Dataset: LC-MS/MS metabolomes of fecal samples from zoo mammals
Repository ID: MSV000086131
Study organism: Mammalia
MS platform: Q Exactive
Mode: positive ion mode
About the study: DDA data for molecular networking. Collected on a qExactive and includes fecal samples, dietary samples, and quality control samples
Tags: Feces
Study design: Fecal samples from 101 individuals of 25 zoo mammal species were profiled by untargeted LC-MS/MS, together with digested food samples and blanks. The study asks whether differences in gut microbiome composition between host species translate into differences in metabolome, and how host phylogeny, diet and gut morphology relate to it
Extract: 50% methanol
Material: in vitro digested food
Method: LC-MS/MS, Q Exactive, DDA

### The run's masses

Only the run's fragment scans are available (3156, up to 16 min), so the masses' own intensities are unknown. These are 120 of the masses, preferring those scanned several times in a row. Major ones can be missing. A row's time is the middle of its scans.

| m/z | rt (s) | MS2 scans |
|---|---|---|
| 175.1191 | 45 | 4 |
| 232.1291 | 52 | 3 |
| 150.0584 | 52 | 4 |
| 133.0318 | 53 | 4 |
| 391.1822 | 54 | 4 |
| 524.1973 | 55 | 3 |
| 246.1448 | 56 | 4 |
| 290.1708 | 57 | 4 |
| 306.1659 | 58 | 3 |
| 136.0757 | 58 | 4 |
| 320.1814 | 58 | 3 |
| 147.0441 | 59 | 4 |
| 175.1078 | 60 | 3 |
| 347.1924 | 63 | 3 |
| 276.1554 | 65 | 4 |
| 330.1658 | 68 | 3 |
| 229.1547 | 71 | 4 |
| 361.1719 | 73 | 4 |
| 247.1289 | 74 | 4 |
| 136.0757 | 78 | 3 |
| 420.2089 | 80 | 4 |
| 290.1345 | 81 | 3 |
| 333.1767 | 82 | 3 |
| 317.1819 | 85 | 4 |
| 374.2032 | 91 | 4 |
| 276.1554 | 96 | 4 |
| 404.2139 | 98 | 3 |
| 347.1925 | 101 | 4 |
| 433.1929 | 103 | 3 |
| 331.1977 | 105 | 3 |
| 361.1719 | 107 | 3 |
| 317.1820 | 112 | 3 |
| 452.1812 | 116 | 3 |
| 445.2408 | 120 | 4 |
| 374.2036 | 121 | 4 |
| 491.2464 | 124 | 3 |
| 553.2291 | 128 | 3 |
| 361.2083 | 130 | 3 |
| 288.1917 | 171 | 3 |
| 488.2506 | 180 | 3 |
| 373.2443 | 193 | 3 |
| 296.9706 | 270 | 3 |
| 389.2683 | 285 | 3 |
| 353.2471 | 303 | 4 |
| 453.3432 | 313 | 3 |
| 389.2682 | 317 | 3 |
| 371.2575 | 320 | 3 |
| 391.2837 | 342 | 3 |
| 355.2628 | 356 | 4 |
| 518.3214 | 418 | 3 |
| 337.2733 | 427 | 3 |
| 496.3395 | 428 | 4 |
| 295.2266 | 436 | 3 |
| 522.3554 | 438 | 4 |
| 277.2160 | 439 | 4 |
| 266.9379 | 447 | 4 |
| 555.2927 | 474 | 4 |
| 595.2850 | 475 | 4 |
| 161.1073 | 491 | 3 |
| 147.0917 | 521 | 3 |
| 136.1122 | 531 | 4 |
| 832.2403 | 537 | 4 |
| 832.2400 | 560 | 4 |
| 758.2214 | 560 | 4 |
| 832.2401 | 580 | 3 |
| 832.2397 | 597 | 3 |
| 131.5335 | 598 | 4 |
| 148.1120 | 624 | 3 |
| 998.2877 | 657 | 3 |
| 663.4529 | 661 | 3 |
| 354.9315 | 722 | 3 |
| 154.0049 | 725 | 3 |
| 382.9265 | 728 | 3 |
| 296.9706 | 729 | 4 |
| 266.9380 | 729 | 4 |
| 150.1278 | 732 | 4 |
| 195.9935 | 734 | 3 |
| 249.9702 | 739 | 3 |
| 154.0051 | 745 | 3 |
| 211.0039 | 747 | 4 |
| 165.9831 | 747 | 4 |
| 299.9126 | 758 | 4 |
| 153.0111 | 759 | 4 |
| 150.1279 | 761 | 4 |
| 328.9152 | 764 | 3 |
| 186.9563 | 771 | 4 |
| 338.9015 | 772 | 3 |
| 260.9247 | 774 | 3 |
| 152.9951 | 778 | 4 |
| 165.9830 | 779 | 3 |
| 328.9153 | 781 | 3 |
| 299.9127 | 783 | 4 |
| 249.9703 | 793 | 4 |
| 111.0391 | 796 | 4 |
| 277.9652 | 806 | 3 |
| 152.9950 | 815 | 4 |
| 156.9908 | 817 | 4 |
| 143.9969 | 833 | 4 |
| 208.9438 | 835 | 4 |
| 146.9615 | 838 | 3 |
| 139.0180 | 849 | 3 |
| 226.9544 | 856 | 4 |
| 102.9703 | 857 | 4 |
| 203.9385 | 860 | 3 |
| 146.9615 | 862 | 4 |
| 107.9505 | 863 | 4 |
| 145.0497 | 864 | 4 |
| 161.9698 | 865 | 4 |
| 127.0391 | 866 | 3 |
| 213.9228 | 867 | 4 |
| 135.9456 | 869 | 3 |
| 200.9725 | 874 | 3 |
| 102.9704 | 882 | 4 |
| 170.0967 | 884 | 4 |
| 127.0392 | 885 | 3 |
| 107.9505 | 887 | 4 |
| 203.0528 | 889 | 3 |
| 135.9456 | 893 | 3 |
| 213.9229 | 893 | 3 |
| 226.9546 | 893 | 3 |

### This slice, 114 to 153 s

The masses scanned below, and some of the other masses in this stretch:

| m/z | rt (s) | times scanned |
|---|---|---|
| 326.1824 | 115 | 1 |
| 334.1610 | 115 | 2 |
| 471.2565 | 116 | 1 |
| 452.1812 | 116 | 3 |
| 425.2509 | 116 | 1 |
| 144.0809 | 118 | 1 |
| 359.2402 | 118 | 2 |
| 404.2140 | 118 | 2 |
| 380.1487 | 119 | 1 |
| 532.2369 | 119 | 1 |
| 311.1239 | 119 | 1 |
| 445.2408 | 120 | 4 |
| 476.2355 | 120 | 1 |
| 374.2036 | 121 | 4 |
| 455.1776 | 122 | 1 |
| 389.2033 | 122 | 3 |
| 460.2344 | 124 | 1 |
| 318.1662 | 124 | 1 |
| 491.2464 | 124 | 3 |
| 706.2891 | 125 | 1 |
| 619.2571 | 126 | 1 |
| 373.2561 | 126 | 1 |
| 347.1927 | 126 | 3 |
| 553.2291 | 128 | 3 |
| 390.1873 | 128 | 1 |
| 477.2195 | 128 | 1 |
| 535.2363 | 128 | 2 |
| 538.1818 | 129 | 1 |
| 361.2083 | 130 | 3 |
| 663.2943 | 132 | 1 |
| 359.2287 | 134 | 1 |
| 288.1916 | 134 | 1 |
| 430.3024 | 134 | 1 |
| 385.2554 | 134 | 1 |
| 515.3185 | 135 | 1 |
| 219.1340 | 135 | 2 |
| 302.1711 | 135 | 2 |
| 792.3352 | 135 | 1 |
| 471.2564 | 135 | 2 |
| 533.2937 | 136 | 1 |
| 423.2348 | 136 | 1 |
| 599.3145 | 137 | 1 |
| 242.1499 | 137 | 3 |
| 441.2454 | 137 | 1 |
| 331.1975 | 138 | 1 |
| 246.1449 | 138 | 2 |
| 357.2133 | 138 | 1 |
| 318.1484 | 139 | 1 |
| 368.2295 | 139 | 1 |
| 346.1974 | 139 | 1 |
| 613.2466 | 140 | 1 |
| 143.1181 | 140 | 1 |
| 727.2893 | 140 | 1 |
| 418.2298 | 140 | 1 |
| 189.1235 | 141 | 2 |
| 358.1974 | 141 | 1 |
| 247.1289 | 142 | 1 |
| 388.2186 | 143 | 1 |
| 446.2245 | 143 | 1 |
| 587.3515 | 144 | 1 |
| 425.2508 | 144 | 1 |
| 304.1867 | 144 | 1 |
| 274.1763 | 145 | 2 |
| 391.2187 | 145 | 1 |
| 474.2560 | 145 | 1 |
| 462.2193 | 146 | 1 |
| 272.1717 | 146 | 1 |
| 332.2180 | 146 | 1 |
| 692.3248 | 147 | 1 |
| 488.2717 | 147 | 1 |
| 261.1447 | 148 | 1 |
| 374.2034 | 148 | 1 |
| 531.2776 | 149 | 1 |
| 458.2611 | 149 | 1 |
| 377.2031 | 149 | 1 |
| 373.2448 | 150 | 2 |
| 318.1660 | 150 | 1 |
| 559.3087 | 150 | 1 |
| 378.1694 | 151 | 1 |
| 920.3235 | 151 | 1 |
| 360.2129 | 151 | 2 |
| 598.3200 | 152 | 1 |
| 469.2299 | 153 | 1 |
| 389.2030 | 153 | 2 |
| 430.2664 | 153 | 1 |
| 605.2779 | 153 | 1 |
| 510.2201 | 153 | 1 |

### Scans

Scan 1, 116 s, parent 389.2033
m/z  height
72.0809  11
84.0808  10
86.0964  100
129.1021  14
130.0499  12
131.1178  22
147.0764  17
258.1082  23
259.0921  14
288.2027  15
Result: C16H29N4O7+; most likely C16H28N4O7 as [M+H]+. No structure assigned. Confidence 0.98.
Peak assignments: 259.0921 C10H15N2O6+; 258.1082 C10H16N3O5+; 147.0764 C5H11N2O3+; 131.1178 C6H15N2O+; 130.0499 C5H8NO3+; 129.1021 C6H13N2O+; 86.0964 C5H12N+; 84.0808 C5H10N+; 72.0809 C4H10N+
Possible structures for C16H28N4O7 [M+H]+ (probability): Ile-Gln-Glu, CCC(C)C(N)C(=O)NC(CCC(N)=O)C(=O)NC(CCC(=O)O)C(=O)O (0.17); Leu-Gln-Glu, CC(C)CC(N)C(=O)NC(CCC(N)=O)C(=O)NC(CCC(=O)O)C(=O)O (0.11); something else (0.72)

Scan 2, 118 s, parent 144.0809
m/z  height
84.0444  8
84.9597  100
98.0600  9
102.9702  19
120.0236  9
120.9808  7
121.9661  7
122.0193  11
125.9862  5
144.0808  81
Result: Ion formula probably C10H10N+. Some main peaks are unassigned, so the spectrum may be mixed.

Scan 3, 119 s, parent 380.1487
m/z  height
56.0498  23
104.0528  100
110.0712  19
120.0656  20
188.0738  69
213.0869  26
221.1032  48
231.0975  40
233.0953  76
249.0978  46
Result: Tentatively Met-Glu-Thr, CSCCC(N)C(=O)NC(CCC(=O)O)C(=O)NC(C(=O)O)C(C)O or a related isomer (C14H25N3O7S, [M+H]+). Confidence 0.52.
Peak assignments: 249.0978 C10H17O7+; 233.0953 C9H17N2O3S+; 231.0975 C9H15N2O5+; 213.0869 C9H13N2O4+; 188.0738 C8H14NO2S+; 120.0656 C4H10NO3+; 110.0712 C5H8N3+; 104.0528 C4H10NS+; 56.0498 C3H6N+
Possible structures for C14H25N3O7S [M+H]+ (probability): Met-Glu-Thr, CSCCC(N)C(=O)NC(CCC(=O)O)C(=O)NC(C(=O)O)C(C)O (0.12); Glu-Met-Thr, CSCCC(NC(=O)C(N)CCC(=O)O)C(=O)NC(C(=O)O)C(C)O (0.03); something else (0.85)

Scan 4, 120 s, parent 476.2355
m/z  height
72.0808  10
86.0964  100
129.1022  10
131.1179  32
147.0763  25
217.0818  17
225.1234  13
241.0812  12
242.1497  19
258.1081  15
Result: C19H34N5O9+; most likely C19H33N5O9 as [M+H]+. No structure assigned. A better scan would help confirm this. Confidence 0.78.
Peak assignments: 258.1081 C10H16N3O5+; 242.1497 C11H20N3O3+; 241.0812 C10H13N2O5+; 225.1234 C11H17N2O3+; 217.0818 C8H13N2O5+; 147.0763 C5H11N2O3+; 131.1179 C6H15N2O+; 129.1022 C6H13N2O+; 86.0964 C5H12N+; 72.0808 C4H10N+
Possible structures for C19H33N5O9 [M+H]+ (probability): CCC(C)C(N)C(=O)NC(CC(N)=O)C(=O)NC(CCC(=O)O)C(=O)NC(C(=O)O)C(C)O (in silico) (0.11); something else (0.89)

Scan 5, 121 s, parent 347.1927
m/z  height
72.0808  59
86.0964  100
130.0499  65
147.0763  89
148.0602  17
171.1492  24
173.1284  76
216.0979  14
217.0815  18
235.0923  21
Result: C14H27N4O6+; most likely C14H26N4O6 as [M+H]+. No structure assigned. Confidence 0.95. Likely class: Polypeptides.
Peak assignments: 235.0923 C8H15N2O6+; 217.0815 C8H13N2O5+; 216.0979 C8H14N3O4+; 173.1284 C8H17N2O2+; 171.1492 C9H19N2O+; 148.0602 C5H10NO4+; 147.0763 C5H11N2O3+; 130.0499 C5H8NO3+; 86.0964 C5H12N+; 72.0808 C4H10N+
Possible structures for C14H26N4O6 [M+H]+ (probability): Leu-Ser-Gln, CC(C)CC(N)C(=O)NC(CO)C(=O)NC(CCC(N)=O)C(=O)O (0.08); Ser-Leu-Gln, CC(C)CC(NC(=O)C(N)CO)C(=O)NC(CCC(N)=O)C(=O)O (0.06); something else (0.86)

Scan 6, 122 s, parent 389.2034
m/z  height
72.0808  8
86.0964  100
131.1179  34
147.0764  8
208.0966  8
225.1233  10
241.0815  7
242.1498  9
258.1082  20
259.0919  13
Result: C16H29N4O7+; most likely C16H28N4O7 as [M+H]+. No structure assigned. Confidence 1.00.
Peak assignments: 259.0919 C10H15N2O6+; 258.1082 C10H16N3O5+; 242.1498 C11H20N3O3+; 241.0815 C10H13N2O5+; 225.1233 C11H17N2O3+; 208.0966 C11H14NO3+; 147.0764 C5H11N2O3+; 131.1179 C6H15N2O+; 86.0964 C5H12N+; 72.0808 C4H10N+
Possible structures for C16H28N4O7 [M+H]+ (probability): Ile-Gln-Glu, CCC(C)C(N)C(=O)NC(CCC(N)=O)C(=O)NC(CCC(=O)O)C(=O)O (0.17); Leu-Gln-Glu, CC(C)CC(N)C(=O)NC(CCC(N)=O)C(=O)NC(CCC(=O)O)C(=O)O (0.11); something else (0.72)

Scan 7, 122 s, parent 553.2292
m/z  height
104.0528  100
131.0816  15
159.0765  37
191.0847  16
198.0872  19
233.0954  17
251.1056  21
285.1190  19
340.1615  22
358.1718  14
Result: C20H37N6O10S+; most likely C20H36N6O10S as [M+H]+. No structure assigned. Confidence 0.78.
Peak assignments: 340.1615 C14H22N5O5+; 285.1190 C11H17N4O5+; 198.0872 C8H12N3O3+; 159.0765 C6H11N2O3+; 131.0816 C5H11N2O2+; 104.0528 C4H10NS+

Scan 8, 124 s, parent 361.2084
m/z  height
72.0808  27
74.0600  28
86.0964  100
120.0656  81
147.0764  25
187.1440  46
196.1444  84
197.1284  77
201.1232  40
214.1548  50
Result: C15H29N4O6+; most likely C15H28N4O6 as [M+H]+. No structure assigned. Confidence 0.98.
Peak assignments: 214.1548 C10H20N3O2+; 201.1232 C9H17N2O3+; 197.1284 C10H17N2O2+; 196.1444 C10H18N3O+; 187.1440 C9H19N2O2+; 147.0764 C5H11N2O3+; 120.0656 C4H10NO3+; 86.0964 C5H12N+; 74.0600 C3H8NO+; 72.0808 C4H10N+
Possible structures for C15H28N4O6 [M+H]+ (probability): Gln-Leu-Thr, CC(C)CC(NC(=O)C(N)CCC(N)=O)C(=O)NC(C(=O)O)C(C)O (0.11); Gln-Ile-Thr, CCC(C)C(NC(=O)C(N)CCC(N)=O)C(=O)NC(C(=O)O)C(C)O (0.08); something else (0.81)

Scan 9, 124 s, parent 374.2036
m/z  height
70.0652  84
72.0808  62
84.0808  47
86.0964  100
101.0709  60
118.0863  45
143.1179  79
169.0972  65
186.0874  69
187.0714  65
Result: Ion formula probably C15H28N5O6+. A better scan would help confirm this. Confidence 0.75.
Peak assignments: 187.0714 C7H11N2O4+; 186.0874 C7H12N3O3+; 169.0972 C8H13N2O2+; 143.1179 C7H15N2O+; 118.0863 C5H12NO2+; 101.0709 C4H9N2O+; 86.0964 C5H12N+; 84.0808 C5H10N+; 72.0808 C4H10N+; 70.0652 C4H8N+

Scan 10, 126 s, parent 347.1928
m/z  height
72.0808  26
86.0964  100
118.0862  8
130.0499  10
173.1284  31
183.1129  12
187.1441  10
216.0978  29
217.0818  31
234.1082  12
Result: Tentatively Ile-Asn-Thr, CCC(C)C(N)C(=O)NC(CC(N)=O)C(=O)NC(C(=O)O)C(C)O or a related isomer (C14H26N4O6, [M+H]+). Confidence 0.52. Likely class: Polypeptides.
Peak assignments: 234.1082 C8H16N3O5+; 217.0818 C8H13N2O5+; 216.0978 C8H14N3O4+; 187.1441 C9H19N2O2+; 183.1129 C9H15N2O2+; 173.1284 C8H17N2O2+; 130.0499 C5H8NO3+; 118.0862 C5H12NO2+; 86.0964 C5H12N+; 72.0808 C4H10N+
Possible structures for C14H26N4O6 [M+H]+ (probability): Ile-Asn-Thr, CCC(C)C(N)C(=O)NC(CC(N)=O)C(=O)NC(C(=O)O)C(C)O (0.42); Leu-Asn-Thr, CC(C)CC(N)C(=O)NC(CC(N)=O)C(=O)NC(C(=O)O)C(C)O (0.07); something else (0.51)

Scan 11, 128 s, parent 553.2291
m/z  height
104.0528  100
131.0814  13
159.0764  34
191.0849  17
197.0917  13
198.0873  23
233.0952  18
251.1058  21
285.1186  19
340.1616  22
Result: C20H37N6O10S+; most likely C20H36N6O10S as [M+H]+. No structure assigned. Confidence 0.78.
Peak assignments: 340.1616 C14H22N5O5+; 198.0873 C8H12N3O3+; 197.0917 C9H13N2O3+; 159.0764 C6H11N2O3+; 131.0814 C5H11N2O2+; 104.0528 C4H10NS+

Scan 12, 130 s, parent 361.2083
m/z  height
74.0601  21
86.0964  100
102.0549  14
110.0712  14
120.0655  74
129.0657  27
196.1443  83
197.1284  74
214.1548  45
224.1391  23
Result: C15H29N4O6+; most likely C15H28N4O6 as [M+H]+. No structure assigned. Confidence 0.99.
Peak assignments: 224.1391 C11H18N3O2+; 214.1548 C10H20N3O2+; 197.1284 C10H17N2O2+; 196.1443 C10H18N3O+; 129.0657 C5H9N2O2+; 120.0655 C4H10NO3+; 110.0712 C5H8N3+; 102.0549 C4H8NO2+; 86.0964 C5H12N+; 74.0601 C3H8NO+
Possible structures for C15H28N4O6 [M+H]+ (probability): Gln-Leu-Thr, CC(C)CC(NC(=O)C(N)CCC(N)=O)C(=O)NC(C(=O)O)C(C)O (0.11); Gln-Ile-Thr, CCC(C)C(NC(=O)C(N)CCC(N)=O)C(=O)NC(C(=O)O)C(C)O (0.08); something else (0.81)

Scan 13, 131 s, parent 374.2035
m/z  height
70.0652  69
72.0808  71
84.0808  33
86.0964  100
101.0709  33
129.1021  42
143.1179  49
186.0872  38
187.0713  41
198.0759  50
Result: Ion formula probably C15H28N5O6+. Confidence 0.79. Likely class: Polypeptides.
Peak assignments: 198.0759 C9H12NO4+; 187.0713 C7H11N2O4+; 186.0872 C7H12N3O3+; 143.1179 C7H15N2O+; 129.1021 C6H13N2O+; 101.0709 C4H9N2O+; 86.0964 C5H12N+; 84.0808 C5H10N+; 72.0808 C4H10N+; 70.0652 C4H8N+

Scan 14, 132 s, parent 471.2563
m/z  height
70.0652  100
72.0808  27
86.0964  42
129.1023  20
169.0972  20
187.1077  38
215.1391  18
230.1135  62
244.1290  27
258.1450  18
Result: C20H35N6O7+; most likely C20H34N6O7 as [M+H]+. No structure assigned. Confidence 0.91. Likely class: Polypeptides.
Peak assignments: 258.1450 C11H20N3O4+; 244.1290 C10H18N3O4+; 230.1135 C9H16N3O4+; 215.1391 C10H19N2O3+; 187.1077 C8H15N2O3+; 169.0972 C8H13N2O2+; 129.1023 C6H13N2O+; 86.0964 C5H12N+; 72.0808 C4H10N+; 70.0652 C4H8N+

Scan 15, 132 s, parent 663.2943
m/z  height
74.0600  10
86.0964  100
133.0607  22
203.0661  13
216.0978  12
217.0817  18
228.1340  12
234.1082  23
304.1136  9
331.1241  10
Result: C25H43N8O13+; most likely C25H42N8O13 as [M+H]+. No structure assigned. Confidence 0.99.
Peak assignments: 304.1136 C11H18N3O7+; 234.1082 C8H16N3O5+; 228.1340 C10H18N3O3+; 217.0817 C8H13N2O5+; 216.0978 C8H14N3O4+; 203.0661 C7H11N2O5+; 133.0607 C4H9N2O3+; 86.0964 C5H12N+; 74.0600 C3H8NO+

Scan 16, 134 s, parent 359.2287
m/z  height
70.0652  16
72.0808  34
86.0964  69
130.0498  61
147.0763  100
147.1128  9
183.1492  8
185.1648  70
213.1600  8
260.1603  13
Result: Tentatively Leu-Val-Gln, CC(C)CC(N)C(=O)NC(C(=O)NC(CCC(N)=O)C(=O)O)C(C)C or a related isomer (C16H30N4O5, [M+H]+). Confidence 0.51. Likely class: Polypeptides.
Peak assignments: 260.1603 C11H22N3O4+ loss of C5H9NO; 213.1600 C11H21N2O2+; 185.1648 C10H21N2O+; 183.1492 C10H19N2O+; 147.1128 C6H15N2O2+; 147.0763 C5H11N2O3+; 130.0498 C5H8NO3+; 86.0964 C5H12N+; 72.0808 C4H10N+; 70.0652 C4H8N+

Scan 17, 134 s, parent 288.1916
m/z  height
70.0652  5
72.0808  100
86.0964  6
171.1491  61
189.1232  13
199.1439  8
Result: C13H26N3O4+; most likely C13H25N3O4 as [M+H]+. No structure assigned. Confidence 1.00. Likely class: Polypeptides.
Peak assignments: 199.1439 C10H19N2O2+ loss of C3H7NO2; 189.1232 C8H17N2O3+ loss of C5H9NO; 171.1491 C9H19N2O+; 86.0964 C5H12N+; 72.0808 C4H10N+; 70.0652 C4H8N+
Possible structures for C13H25N3O4 [M+H]+ (probability): Val-Val-Ala, CC(NC(=O)C(NC(=O)C(N)C(C)C)C(C)C)C(=O)O (0.27); Val-Ala-Val, CC(NC(=O)C(N)C(C)C)C(=O)NC(C(=O)O)C(C)C (0.07); something else (0.66)

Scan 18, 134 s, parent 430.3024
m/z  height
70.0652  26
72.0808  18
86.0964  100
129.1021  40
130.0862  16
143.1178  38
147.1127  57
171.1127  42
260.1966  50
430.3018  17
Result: C20H40N5O5+; most likely C20H39N5O5 as [M+H]+. No structure assigned. Confidence 0.95. Likely class: Polypeptides.
Peak assignments: 430.3018 C20H40N5O5+ (precursor); 260.1966 C12H26N3O3+; 171.1127 C8H15N2O2+; 147.1127 C6H15N2O2+; 143.1178 C7H15N2O+; 130.0862 C6H12NO2+; 129.1021 C6H13N2O+; 86.0964 C5H12N+; 72.0808 C4H10N+; 70.0652 C4H8N+

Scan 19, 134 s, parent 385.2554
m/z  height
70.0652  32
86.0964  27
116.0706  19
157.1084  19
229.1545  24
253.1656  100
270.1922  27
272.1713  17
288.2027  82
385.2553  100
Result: C17H33N6O4+; most likely C17H32N6O4 as [M+H]+. No structure assigned. Confidence 0.98.
Peak assignments: 385.2553 C17H33N6O4+ (precursor); 288.2027 C12H26N5O3+ loss of C5H7NO; 272.1713 C11H22N5O3+; 270.1922 C12H24N5O2+; 253.1656 C12H21N4O2+; 229.1545 C11H21N2O3+; 157.1084 C6H13N4O+; 116.0706 C5H10NO2+; 86.0964 C5H12N+; 70.0652 C4H8N+

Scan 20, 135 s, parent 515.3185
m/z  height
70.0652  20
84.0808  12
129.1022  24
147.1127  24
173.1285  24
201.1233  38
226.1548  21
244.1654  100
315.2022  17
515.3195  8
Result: C23H43N6O7+; most likely C23H42N6O7 as [M+H]+. No structure assigned. Confidence 0.98. Likely class: Polypeptides.
Peak assignments: 515.3195 C23H43N6O7+ (precursor); 315.2022 C14H27N4O4+; 244.1654 C11H22N3O3+; 226.1548 C11H20N3O2+; 201.1233 C9H17N2O3+; 173.1285 C8H17N2O2+; 147.1127 C6H15N2O2+; 129.1022 C6H13N2O+; 84.0808 C5H10N+; 70.0652 C4H8N+

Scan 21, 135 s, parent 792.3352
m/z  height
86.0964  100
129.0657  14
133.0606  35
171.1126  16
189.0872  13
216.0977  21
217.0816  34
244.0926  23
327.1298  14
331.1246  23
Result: Low-mass fragments fit 171.1126 C8H15N2O2+, 129.0657 C5H9N2O2+, 86.0964 C5H12N+.

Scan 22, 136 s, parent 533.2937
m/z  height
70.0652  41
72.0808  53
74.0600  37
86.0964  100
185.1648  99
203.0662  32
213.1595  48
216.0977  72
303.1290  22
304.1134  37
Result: Low-mass fragments fit 86.0964 C5H12N+, 74.0600 C3H8NO+, 72.0808 C4H10N+, 70.0652 C4H8N+.

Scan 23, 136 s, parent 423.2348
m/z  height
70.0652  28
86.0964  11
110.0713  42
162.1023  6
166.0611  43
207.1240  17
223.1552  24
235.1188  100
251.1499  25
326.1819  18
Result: C19H31N6O5+; most likely C19H30N6O5 as [M+H]+. No structure assigned. Confidence 1.00. Likely class: Polypeptides.
Peak assignments: 326.1819 C14H24N5O4+ loss of C5H7NO; 251.1499 C12H19N4O2+; 235.1188 C11H15N4O2+; 223.1552 C11H19N4O+; 207.1240 C10H15N4O+; 166.0611 C7H8N3O2+; 162.1023 C9H12N3+; 110.0713 C5H8N3+; 86.0964 C5H12N+; 70.0652 C4H8N+
Possible structures for C19H30N6O5 [M+H]+ (probability): CC(C)CC(NC(=O)C(Cc1cnc[nH]1)NC(=O)C1CCCN1)C(=O)NCC(=O)O (in silico) (0.19); CCC(C)C(NC(=O)C(Cc1cnc[nH]1)NC(=O)C1CCCN1)C(=O)NCC(=O)O (in silico) (0.05); something else (0.76)

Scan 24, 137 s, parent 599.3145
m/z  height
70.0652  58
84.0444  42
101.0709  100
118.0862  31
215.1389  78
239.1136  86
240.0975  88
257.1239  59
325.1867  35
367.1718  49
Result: Ion formula probably C25H43N8O9+. Confidence 0.77.
Peak assignments: 240.0975 C10H14N3O4+; 239.1136 C10H15N4O3+; 215.1389 C10H19N2O3+; 118.0862 C5H12NO2+; 101.0709 C4H9N2O+; 84.0444 C4H6NO+; 70.0652 C4H8N+

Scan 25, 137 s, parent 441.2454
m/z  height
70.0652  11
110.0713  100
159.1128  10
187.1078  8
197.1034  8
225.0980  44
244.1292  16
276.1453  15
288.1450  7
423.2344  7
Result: C19H33N6O6+; most likely C19H32N6O6 as [M+H]+. No structure assigned. Confidence 0.99. Likely class: Polypeptides.
Peak assignments: 423.2344 C19H31N6O5+ loss of H2O; 288.1450 C13H22NO6+; 276.1453 C13H18N5O2+; 244.1292 C10H18N3O4+; 225.0980 C9H13N4O3+; 197.1034 C8H13N4O2+; 187.1078 C8H15N2O3+; 159.1128 C7H15N2O2+; 110.0713 C5H8N3+; 70.0652 C4H8N+
Possible structures for C19H32N6O6 [M+H]+ (probability): CC(C)C(NC(=O)C(NC(=O)C(CO)NC(=O)C(N)Cc1cnc[nH]1)C(C)C)C(=O)O (in silico) (0.13); something else (0.87)

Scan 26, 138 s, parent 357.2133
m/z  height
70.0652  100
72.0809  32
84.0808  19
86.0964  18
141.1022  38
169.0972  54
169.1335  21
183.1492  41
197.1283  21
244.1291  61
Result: C16H29N4O5+; most likely C16H28N4O5 as [M+H]+. No structure assigned. Confidence 0.95. Likely class: Polypeptides.
Peak assignments: 244.1291 C10H18N3O4+; 197.1283 C10H17N2O2+; 183.1492 C10H19N2O+; 169.1335 C9H17N2O+; 169.0972 C8H13N2O2+; 141.1022 C7H13N2O+; 86.0964 C5H12N+; 84.0808 C5H10N+; 72.0809 C4H10N+; 70.0652 C4H8N+
Possible structures for C16H28N4O5 [M+H]+ (probability): CC(NC(=O)C(C)NC(=O)C1CCCN1C(=O)C(N)C(C)C)C(=O)O (in silico) (0.18); something else (0.82)

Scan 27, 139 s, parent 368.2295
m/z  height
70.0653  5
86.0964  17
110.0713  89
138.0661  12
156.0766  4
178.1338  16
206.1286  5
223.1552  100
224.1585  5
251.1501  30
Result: Comes out with scan 19, and the two masses fit one molecule, C17H32N6O4, as [M+H]+ there and [M+H-NH3]+ here. Going by this scan only: Tentatively CC(C)CC(NC(=O)C(N)Cc1cnc[nH]1)C(=O)NC(C(=O)O)C(C)C or a related isomer (C17H29N5O4, [M+H]+). Confidence 0.51.
Peak assignments: 251.1501 C12H19N4O2+; 223.1552 C11H19N4O+; 206.1286 C11H16N3O+; 178.1338 C10H16N3+; 156.0766 C6H10N3O2+; 138.0661 C6H8N3O+; 110.0713 C5H8N3+; 86.0964 C5H12N+; 70.0653 C4H8N+
Possible structures for C17H29N5O4 [M+H]+ (probability): CC(C)CC(NC(=O)C(N)Cc1cnc[nH]1)C(=O)NC(C(=O)O)C(C)C (0.07); CCC(C)C(NC(=O)C(N)Cc1cnc[nH]1)C(=O)NC(C(=O)O)C(C)C (0.03); something else (0.90)

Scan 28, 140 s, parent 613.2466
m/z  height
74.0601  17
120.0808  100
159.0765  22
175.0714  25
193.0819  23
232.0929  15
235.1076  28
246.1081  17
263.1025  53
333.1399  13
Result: C25H37N6O12+; most likely C25H36N6O12 as [M+H]+. No structure assigned. Confidence 0.97. Likely class: Polypeptides.
Peak assignments: 263.1025 C13H15N2O4+; 246.1081 C9H16N3O5+; 235.1076 C12H15N2O3+; 232.0929 C8H14N3O5+; 193.0819 C6H13N2O5+; 175.0714 C6H11N2O4+; 159.0765 C6H11N2O3+; 120.0808 C8H10N+; 74.0601 C3H8NO+
Possible structures for C25H36N6O12 [M+H]+ (probability): CC(O)C(NC(=O)C(CC(=O)O)NC(=O)C(N)Cc1ccccc1)C(=O)NCC(=O)NC(CO)C(=O)NC(CO)C(=O)O (in silico) (0.15); something else (0.85)

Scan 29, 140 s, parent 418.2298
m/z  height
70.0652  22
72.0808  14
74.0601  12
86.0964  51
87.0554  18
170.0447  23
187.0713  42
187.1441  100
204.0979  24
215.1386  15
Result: C17H32N5O7+; most likely C17H31N5O7 as [M+H]+. No structure assigned. Confidence 0.98. Likely class: Polypeptides.
Peak assignments: 215.1386 C10H19N2O3+; 204.0979 C7H14N3O4+; 187.1441 C9H19N2O2+; 187.0713 C7H11N2O4+; 170.0447 C7H8NO4+; 87.0554 C3H7N2O+; 86.0964 C5H12N+; 74.0601 C3H8NO+; 72.0808 C4H10N+; 70.0652 C4H8N+
Possible structures for C17H31N5O7 [M+H]+ (probability): CC(C)CC(NC(=O)C(N)C(C)O)C(=O)NC(CC(N)=O)C(=O)NC(C)C(=O)O (in silico) (0.10); CCC(C)C(NC(=O)C(N)C(C)O)C(=O)NC(CC(N)=O)C(=O)NC(C)C(=O)O (in silico) (0.04); something else (0.86)

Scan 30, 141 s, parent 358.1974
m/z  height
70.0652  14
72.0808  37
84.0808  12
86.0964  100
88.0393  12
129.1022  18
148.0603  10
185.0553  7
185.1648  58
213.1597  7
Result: Ion formula probably C16H28N3O6+. Confidence 0.69.
Peak assignments: 213.1597 C11H21N2O2+; 185.1648 C10H21N2O+; 185.0553 C7H9N2O4+; 148.0603 C5H10NO4+; 129.1022 C6H13N2O+; 88.0393 C3H6NO2+; 86.0964 C5H12N+; 84.0808 C5H10N+; 72.0808 C4H10N+; 70.0652 C4H8N+

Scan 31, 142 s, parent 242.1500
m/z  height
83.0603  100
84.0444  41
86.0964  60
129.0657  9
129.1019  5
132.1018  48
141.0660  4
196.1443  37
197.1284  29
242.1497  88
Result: Ion formula C11H20N3O3+; adduct and structure open. Confidence 0.99. Likely class: Carboxylic acids and derivatives.
Peak assignments: 242.1497 C11H20N3O3+ (precursor); 197.1284 C10H17N2O2+ loss of CH3NO; 196.1443 C10H18N3O+ loss of CH2O2; 141.0660 C6H9N2O2+; 132.1018 C6H14NO2+; 129.1019 C6H13N2O+; 129.0657 C5H9N2O2+; 86.0964 C5H12N+; 84.0444 C4H6NO+; 83.0603 C4H7N2+

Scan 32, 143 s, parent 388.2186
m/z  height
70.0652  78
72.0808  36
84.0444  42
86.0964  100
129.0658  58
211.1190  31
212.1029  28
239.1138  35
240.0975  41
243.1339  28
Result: Tentatively Gln-Gln-Leu, CC(C)CC(NC(=O)C(CCC(N)=O)NC(=O)C(N)CCC(N)=O)C(=O)O or a related isomer (C16H29N5O6, [M+H]+). Confidence 0.51. Likely class: Polypeptides.
Peak assignments: 243.1339 C11H19N2O4+; 240.0975 C10H14N3O4+; 239.1138 C10H15N4O3+; 212.1029 C9H14N3O3+; 211.1190 C9H15N4O2+; 129.0658 C5H9N2O2+; 86.0964 C5H12N+; 84.0444 C4H6NO+; 72.0808 C4H10N+; 70.0652 C4H8N+
Possible structures for C16H29N5O6 [M+H]+ (probability): Gln-Gln-Leu, CC(C)CC(NC(=O)C(CCC(N)=O)NC(=O)C(N)CCC(N)=O)C(=O)O (0.43); Gln-Gln-Ile, CCC(C)C(NC(=O)C(CCC(N)=O)NC(=O)C(N)CCC(N)=O)C(=O)O (0.10); something else (0.47)

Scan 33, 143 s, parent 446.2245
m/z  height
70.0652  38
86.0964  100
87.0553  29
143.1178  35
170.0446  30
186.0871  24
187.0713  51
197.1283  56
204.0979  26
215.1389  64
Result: C18H32N5O8+; most likely C18H31N5O8 as [M+H]+. No structure assigned. Confidence 0.92.
Peak assignments: 215.1389 C10H19N2O3+; 204.0979 C7H14N3O4+; 197.1283 C10H17N2O2+; 187.0713 C7H11N2O4+; 186.0871 C7H12N3O3+; 170.0446 C7H8NO4+; 143.1178 C7H15N2O+; 87.0553 C3H7N2O+; 86.0964 C5H12N+; 70.0652 C4H8N+

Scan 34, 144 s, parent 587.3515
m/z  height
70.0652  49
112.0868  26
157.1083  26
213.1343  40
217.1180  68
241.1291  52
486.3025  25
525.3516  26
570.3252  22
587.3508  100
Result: C25H47N8O8+; most likely C25H46N8O8 as [M+H]+. No structure assigned. Confidence 0.94. Likely class: Polypeptides.
Peak assignments: 587.3508 C25H47N8O8+ (precursor); 570.3252 C25H44N7O8+ loss of NH3; 525.3516 C24H45N8O5+ loss of CH2O3; 486.3025 C21H40N7O6+; 241.1291 C10H17N4O3+; 217.1180 C9H17N2O4+; 213.1343 C9H17N4O2+; 157.1083 C6H13N4O+; 112.0868 C5H10N3+; 70.0652 C4H8N+
Possible structures for C25H46N8O8 [M+H]+ (probability): CC(C)CC(NC(=O)C(NC(=O)C(N)CCCNC(=N)N)C(C)O)C(=O)N1CCCC1C(=O)NC(C(=O)O)C(C)O (in silico) (0.06); CCC(C)C(NC(=O)C(NC(=O)C(N)CCCNC(=N)N)C(C)O)C(=O)N1CCCC1C(=O)NC(C(=O)O)C(C)O (in silico) (0.04); something else (0.90)

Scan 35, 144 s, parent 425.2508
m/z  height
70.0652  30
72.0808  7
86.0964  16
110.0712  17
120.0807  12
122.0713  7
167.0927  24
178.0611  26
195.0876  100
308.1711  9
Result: C19H33N6O5+; most likely C19H32N6O5 as [M+H]+. No structure assigned. Confidence 0.92. Likely class: Polypeptides.
Peak assignments: 308.1711 C14H22N5O3+; 195.0876 C8H11N4O2+; 178.0611 C8H8N3O2+; 167.0927 C7H11N4O+; 122.0713 C6H8N3+; 120.0807 C8H10N+; 110.0712 C5H8N3+; 86.0964 C5H12N+; 72.0808 C4H10N+; 70.0652 C4H8N+
Possible structures for C19H32N6O5 [M+H]+ (probability): CC(C)CC(NC(=O)C(Cc1cnc[nH]1)NC(=O)CN)C(=O)NC(C(=O)O)C(C)C (in silico) (0.08); CCC(C)C(NC(=O)C(Cc1cnc[nH]1)NC(=O)CN)C(=O)NC(C(=O)O)C(C)C (in silico) (0.06); something else (0.86)

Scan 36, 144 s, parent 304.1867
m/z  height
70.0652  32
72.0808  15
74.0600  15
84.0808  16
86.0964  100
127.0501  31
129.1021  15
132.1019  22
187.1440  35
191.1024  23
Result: C13H26N3O5+; most likely C13H25N3O5 as [M+H]+. No structure assigned. Confidence 0.98. Likely class: Polypeptides.
Peak assignments: 191.1024 C7H15N2O4+; 187.1440 C9H19N2O2+; 132.1019 C6H14NO2+; 129.1021 C6H13N2O+; 127.0501 C5H7N2O2+; 86.0964 C5H12N+; 84.0808 C5H10N+; 74.0600 C3H8NO+; 72.0808 C4H10N+; 70.0652 C4H8N+

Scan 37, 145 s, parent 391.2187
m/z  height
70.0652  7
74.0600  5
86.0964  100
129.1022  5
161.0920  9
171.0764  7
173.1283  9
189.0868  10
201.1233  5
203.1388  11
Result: Low-mass fragments fit 173.1283 C8H17N2O2+, 171.0764 C7H11N2O3+, 161.0920 C6H13N2O3+, 129.1022 C6H13N2O+, 86.0964 C5H12N+, 74.0600 C3H8NO+, 70.0652 C4H8N+. Ranked ion formulas (unconfirmed): C16H31N4O7+ 0.47.

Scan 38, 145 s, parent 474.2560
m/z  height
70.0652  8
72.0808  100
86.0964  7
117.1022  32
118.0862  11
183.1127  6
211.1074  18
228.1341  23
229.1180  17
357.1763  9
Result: C20H36N5O8+; most likely C20H35N5O8 as [M+H]+. No structure assigned. Confidence 0.94.
Peak assignments: 357.1763 C15H25N4O6+; 229.1180 C10H17N2O4+; 228.1341 C10H18N3O3+; 211.1074 C10H15N2O3+; 183.1127 C9H15N2O2+; 118.0862 C5H12NO2+; 117.1022 C5H13N2O+; 86.0964 C5H12N+; 72.0808 C4H10N+; 70.0652 C4H8N+
Possible structures for C20H35N5O8 [M+H]+ (probability): CC(C)C(N)C(=O)NC(CCC(N)=O)C(=O)NC(CCC(=O)O)C(=O)NC(C(=O)O)C(C)C (in silico) (0.15); CC(C)C(N)C(=O)NC(CCC(=O)O)C(=O)NC(CCC(N)=O)C(=O)NC(C(=O)O)C(C)C (0.06); something else (0.79)

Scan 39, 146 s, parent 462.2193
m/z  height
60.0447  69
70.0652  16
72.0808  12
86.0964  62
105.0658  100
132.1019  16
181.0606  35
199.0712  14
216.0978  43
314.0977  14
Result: C18H32N5O9+; most likely C18H31N5O9 as [M+H]+. No structure assigned. Confidence 0.99.
Peak assignments: 314.0977 C12H16N3O7+; 216.0978 C8H14N3O4+; 199.0712 C8H11N2O4+; 181.0606 C8H9N2O3+; 132.1019 C6H14NO2+; 105.0658 C3H9N2O2+; 86.0964 C5H12N+; 72.0808 C4H10N+; 70.0652 C4H8N+; 60.0447 C2H6NO+
Possible structures for C18H31N5O9 [M+H]+ (probability): CCC(C)C(NC(=O)C(CC(=O)O)NC(=O)C(CCC(N)=O)NC(=O)C(N)CO)C(=O)O (in silico) (0.09); CC(C)CC(NC(=O)C(CC(=O)O)NC(=O)C(CCC(N)=O)NC(=O)C(N)CO)C(=O)O (in silico) (0.04); something else (0.87)

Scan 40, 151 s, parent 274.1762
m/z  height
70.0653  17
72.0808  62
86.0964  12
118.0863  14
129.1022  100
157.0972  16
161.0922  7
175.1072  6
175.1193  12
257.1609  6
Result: C12H24N3O4+; most likely C12H23N3O4 as [M+H]+. No structure assigned. Confidence 0.96.
Peak assignments: 175.1072 C7H15N2O3+ loss of C5H9NO; 161.0922 C6H13N2O3+; 157.0972 C7H13N2O2+; 129.1022 C6H13N2O+; 118.0863 C5H12NO2+; 86.0964 C5H12N+; 72.0808 C4H10N+; 70.0653 C4H8N+
Possible structures for C12H23N3O4 [M+H]+ (probability): Gly-Val-Val, CC(C)C(NC(=O)C(NC(=O)CN)C(C)C)C(=O)O (0.45); Val-Gly-Val, CC(C)C(N)C(=O)NCC(=O)NC(C(=O)O)C(C)C (0.05); something else (0.50)

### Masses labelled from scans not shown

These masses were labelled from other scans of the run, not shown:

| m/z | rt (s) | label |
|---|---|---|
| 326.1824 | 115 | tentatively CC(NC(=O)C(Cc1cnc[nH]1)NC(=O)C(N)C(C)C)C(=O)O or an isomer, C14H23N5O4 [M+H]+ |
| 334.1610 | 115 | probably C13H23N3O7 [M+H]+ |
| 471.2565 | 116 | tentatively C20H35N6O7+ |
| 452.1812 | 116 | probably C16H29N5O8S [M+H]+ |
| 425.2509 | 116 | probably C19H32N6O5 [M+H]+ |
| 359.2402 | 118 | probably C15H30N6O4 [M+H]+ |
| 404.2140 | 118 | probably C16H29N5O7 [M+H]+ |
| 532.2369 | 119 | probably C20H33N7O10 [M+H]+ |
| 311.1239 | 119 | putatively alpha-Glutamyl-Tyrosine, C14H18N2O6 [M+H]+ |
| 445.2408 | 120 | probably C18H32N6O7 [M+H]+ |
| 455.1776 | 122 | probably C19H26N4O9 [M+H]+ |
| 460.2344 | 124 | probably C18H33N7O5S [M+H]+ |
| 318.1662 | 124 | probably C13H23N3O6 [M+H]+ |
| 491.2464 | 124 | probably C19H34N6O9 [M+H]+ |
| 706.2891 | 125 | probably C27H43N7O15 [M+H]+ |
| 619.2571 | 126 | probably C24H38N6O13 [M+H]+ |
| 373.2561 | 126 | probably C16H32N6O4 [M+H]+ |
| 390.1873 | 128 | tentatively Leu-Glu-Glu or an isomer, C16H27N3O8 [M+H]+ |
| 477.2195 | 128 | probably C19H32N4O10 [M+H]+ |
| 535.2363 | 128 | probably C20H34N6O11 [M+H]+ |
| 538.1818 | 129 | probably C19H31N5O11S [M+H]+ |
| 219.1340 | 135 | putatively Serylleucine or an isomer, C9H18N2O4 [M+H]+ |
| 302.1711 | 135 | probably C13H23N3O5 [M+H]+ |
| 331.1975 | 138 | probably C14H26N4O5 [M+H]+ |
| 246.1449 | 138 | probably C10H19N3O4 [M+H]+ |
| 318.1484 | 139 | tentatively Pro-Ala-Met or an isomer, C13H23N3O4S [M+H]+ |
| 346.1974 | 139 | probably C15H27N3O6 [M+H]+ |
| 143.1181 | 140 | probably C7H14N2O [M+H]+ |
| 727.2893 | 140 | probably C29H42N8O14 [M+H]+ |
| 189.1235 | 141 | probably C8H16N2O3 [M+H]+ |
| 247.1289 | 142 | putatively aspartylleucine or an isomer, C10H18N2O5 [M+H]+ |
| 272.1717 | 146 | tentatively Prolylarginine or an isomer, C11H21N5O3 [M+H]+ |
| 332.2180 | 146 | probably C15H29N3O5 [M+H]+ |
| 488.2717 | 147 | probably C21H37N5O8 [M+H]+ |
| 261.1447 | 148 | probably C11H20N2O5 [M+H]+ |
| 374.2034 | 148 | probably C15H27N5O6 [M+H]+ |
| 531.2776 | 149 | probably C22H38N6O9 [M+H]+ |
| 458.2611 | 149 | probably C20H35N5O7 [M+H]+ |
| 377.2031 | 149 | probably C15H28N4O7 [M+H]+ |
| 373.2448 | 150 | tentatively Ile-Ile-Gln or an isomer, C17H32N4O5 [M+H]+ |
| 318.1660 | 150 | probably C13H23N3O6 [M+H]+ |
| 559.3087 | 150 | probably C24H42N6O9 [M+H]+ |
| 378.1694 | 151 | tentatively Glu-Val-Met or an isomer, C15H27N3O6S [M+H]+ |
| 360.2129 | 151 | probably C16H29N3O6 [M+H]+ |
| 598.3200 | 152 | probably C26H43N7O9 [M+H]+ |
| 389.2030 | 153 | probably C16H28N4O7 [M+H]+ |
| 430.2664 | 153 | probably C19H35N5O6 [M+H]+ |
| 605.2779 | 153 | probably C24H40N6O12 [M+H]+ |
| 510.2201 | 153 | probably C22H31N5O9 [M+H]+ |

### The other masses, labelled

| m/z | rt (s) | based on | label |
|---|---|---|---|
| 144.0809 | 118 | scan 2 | tentatively C10H10N+ (the spectrum may be mixed) |
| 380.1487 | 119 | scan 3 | tentatively Met-Glu-Thr or an isomer, C14H25N3O7S [M+H]+ |
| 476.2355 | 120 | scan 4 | probably C19H33N5O9 [M+H]+ |
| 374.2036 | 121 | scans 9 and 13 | tentatively C15H28N5O6+ |
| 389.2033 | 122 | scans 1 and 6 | probably C16H28N4O7 [M+H]+ |
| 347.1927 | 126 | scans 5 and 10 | tentatively Ile-Asn-Thr or an isomer, C14H26N4O6 [M+H]+ |
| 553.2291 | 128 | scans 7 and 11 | probably C20H36N6O10S [M+H]+ |
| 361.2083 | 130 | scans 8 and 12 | probably C15H28N4O6 [M+H]+ |
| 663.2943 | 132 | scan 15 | probably C25H42N8O13 [M+H]+ |
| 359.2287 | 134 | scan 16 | tentatively Leu-Val-Gln or an isomer, C16H30N4O5 [M+H]+ |
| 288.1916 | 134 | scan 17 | probably C13H25N3O4 [M+H]+ |
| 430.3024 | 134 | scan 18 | probably C20H39N5O5 [M+H]+ |
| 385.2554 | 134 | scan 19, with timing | probably [M+NH4]+ of the molecule that gives 368.2295 (C17H29N5O4) |
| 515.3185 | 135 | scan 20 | probably C23H42N6O7 [M+H]+ |
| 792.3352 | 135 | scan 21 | unknown |
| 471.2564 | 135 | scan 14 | probably C20H34N6O7 [M+H]+ |
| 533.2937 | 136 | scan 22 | unknown |
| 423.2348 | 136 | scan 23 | probably C19H30N6O5 [M+H]+ |
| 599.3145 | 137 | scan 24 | tentatively C25H43N8O9+ |
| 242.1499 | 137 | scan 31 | C11H20N3O3+ |
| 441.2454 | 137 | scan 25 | probably C19H32N6O6 [M+H]+ |
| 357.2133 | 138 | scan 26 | probably C16H28N4O5 [M+H]+ |
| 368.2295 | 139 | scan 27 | tentatively CC(C)CC(NC(=O)C(N)Cc1cnc[nH]1)C(=O)NC(C(=O)O)C(C)C or an isomer, C17H29N5O4 [M+H]+ |
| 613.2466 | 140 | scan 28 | probably C25H36N6O12 [M+H]+ |
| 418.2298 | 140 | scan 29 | probably C17H31N5O7 [M+H]+ |
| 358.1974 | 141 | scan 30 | tentatively C16H28N3O6+ |
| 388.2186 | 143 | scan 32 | tentatively Gln-Gln-Leu or an isomer, C16H29N5O6 [M+H]+ |
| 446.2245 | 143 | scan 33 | probably C18H31N5O8 [M+H]+ |
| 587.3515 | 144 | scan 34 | probably C25H46N8O8 [M+H]+ |
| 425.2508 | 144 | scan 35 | probably C19H32N6O5 [M+H]+ |
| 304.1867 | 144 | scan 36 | probably C13H25N3O5 [M+H]+ |
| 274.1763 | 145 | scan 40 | probably C12H23N3O4 [M+H]+ |
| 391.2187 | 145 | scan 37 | unknown |
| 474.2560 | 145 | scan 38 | probably C20H35N5O8 [M+H]+ |
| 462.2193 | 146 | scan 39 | probably C18H31N5O9 [M+H]+ |
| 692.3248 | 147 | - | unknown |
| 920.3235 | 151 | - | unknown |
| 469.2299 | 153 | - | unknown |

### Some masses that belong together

- At 139 s, 2 masses probably come from one molecule, tentatively CC(C)CC(NC(=O)C(N)Cc1cnc[nH]1)C(=O)NC(C(=O)O)C(C)C or an isomer (C17H29N5O4): 368.2295 [M+H]+ and 385.2554 [M+NH4]+.